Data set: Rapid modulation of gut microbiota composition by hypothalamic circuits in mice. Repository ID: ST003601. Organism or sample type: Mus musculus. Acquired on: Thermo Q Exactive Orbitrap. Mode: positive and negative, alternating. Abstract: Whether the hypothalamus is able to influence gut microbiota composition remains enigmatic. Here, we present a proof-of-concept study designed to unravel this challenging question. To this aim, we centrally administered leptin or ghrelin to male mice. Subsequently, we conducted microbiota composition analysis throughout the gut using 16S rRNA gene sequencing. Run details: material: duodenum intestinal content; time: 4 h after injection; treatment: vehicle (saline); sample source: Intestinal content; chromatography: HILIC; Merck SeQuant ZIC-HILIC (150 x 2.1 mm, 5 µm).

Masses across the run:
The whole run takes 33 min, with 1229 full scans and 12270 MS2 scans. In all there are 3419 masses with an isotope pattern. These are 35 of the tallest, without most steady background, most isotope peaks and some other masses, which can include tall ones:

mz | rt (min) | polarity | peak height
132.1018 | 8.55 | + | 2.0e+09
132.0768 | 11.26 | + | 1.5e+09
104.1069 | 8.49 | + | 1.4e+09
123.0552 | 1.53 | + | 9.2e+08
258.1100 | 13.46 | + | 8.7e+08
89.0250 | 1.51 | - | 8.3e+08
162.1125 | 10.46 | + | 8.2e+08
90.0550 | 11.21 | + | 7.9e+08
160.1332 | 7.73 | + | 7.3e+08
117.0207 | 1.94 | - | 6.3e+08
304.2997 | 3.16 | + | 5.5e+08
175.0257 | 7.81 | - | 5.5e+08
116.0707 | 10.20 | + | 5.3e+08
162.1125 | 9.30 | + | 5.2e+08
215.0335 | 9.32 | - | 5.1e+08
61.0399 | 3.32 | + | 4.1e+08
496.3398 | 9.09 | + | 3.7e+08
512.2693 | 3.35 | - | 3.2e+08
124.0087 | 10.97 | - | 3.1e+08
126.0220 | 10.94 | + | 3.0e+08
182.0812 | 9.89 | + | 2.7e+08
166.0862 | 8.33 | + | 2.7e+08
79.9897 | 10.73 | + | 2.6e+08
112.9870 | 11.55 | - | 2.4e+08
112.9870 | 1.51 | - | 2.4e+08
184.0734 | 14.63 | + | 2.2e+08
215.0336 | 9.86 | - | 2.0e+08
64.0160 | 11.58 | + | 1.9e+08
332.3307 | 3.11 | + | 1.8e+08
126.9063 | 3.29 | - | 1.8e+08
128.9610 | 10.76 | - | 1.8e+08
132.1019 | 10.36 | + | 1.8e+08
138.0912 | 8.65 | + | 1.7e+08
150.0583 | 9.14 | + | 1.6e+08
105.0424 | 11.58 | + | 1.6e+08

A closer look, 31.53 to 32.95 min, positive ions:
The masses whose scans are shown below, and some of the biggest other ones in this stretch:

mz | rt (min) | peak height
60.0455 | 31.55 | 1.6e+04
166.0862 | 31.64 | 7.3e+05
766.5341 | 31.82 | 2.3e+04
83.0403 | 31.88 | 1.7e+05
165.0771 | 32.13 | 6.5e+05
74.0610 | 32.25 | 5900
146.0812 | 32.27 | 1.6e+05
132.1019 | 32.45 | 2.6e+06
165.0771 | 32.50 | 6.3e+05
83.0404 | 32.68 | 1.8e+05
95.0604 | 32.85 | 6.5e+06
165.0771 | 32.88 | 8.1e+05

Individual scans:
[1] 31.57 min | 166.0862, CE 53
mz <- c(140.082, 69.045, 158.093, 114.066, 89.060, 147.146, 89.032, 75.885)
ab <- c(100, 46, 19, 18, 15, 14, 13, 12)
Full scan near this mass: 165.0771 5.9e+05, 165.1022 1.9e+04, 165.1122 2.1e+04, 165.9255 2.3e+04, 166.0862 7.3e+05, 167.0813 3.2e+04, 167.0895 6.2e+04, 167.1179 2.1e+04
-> Best ion formula, uncertain: C9H12NO2+.

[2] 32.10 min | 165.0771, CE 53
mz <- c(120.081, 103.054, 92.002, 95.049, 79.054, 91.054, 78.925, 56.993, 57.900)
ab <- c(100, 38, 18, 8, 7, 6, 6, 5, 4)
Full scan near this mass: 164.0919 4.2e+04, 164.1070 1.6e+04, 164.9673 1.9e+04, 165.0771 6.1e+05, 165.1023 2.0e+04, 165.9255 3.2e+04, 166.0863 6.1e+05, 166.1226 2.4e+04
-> Composition C7H9N4O+; not identified further. A better scan would help confirm this. Some main peaks are unassigned, so the spectrum may be mixed.

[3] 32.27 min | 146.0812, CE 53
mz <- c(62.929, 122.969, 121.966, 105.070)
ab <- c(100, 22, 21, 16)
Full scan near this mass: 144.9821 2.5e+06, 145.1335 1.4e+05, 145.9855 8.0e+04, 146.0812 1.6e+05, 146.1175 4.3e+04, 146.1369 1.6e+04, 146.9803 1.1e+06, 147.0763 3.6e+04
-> Best ion formula, uncertain: C6H12NO3+. The call may need more than this one scan. Some main peaks are unassigned, so the spectrum may be mixed. The spectrum may be mixed.

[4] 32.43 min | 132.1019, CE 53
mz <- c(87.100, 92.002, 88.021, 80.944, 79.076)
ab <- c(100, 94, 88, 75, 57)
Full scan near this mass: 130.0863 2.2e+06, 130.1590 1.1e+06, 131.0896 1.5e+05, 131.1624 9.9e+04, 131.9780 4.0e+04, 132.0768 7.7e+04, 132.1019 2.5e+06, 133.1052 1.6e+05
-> Composition C6H14NO2+; not identified further. Some main peaks are unassigned, so the spectrum may be mixed.

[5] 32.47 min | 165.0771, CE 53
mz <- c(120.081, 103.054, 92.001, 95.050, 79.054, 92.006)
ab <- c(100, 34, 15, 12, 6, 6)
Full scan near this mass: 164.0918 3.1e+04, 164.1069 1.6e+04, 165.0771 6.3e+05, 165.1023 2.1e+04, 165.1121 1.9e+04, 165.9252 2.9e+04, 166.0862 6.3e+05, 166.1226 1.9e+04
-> Composition C7H9N4O+; not identified further. A better scan would help confirm this. Some main peaks are unassigned, so the spectrum may be mixed.

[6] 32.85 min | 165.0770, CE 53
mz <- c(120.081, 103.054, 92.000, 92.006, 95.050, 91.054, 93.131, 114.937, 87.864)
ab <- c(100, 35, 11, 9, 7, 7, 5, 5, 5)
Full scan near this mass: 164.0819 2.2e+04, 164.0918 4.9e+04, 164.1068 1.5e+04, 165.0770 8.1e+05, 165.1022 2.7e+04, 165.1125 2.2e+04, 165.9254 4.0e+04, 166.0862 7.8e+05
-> Composition C7H9N4O+; not identified further. A better scan would help confirm this. Some main peaks are unassigned, so the spectrum may be mixed.

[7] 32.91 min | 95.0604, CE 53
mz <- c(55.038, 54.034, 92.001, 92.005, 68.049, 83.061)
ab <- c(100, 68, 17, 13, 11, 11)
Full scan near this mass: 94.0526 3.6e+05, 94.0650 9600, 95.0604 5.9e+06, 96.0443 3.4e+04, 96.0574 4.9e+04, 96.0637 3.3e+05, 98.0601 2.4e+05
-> Precursor loses HCN to 68.049. Fragment formulas: 68.049 C4H6N+, 54.034 C3H4N+. Composition C5H7N2+; not identified further. Some main peaks are unassigned, so the spectrum may be mixed.

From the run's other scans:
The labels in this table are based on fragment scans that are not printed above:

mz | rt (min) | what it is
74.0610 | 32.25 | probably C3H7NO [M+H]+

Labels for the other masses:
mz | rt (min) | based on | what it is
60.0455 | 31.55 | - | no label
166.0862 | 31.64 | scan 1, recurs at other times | tentatively C9H12NO2+ (perhaps background, or a peak's tail)
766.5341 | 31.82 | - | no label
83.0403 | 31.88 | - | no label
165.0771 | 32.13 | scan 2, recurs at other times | probably C7H9N4O+ (the spectrum may be mixed) (perhaps background, or a peak's tail)
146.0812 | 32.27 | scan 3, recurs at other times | tentatively C6H12NO3+ (the spectrum may be mixed) (perhaps background, or a peak's tail)
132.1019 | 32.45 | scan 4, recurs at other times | probably C6H14NO2+ (the spectrum may be mixed) (perhaps background, or a peak's tail)
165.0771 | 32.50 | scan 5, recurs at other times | probably C7H9N4O+ (the spectrum may be mixed) (perhaps background, or a peak's tail)
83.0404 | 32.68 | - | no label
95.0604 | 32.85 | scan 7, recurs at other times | probably C5H7N2+ (the spectrum may be mixed) (perhaps background, or a peak's tail)
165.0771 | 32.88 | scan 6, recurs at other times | probably C7H9N4O+ (the spectrum may be mixed) (perhaps background, or a peak's tail)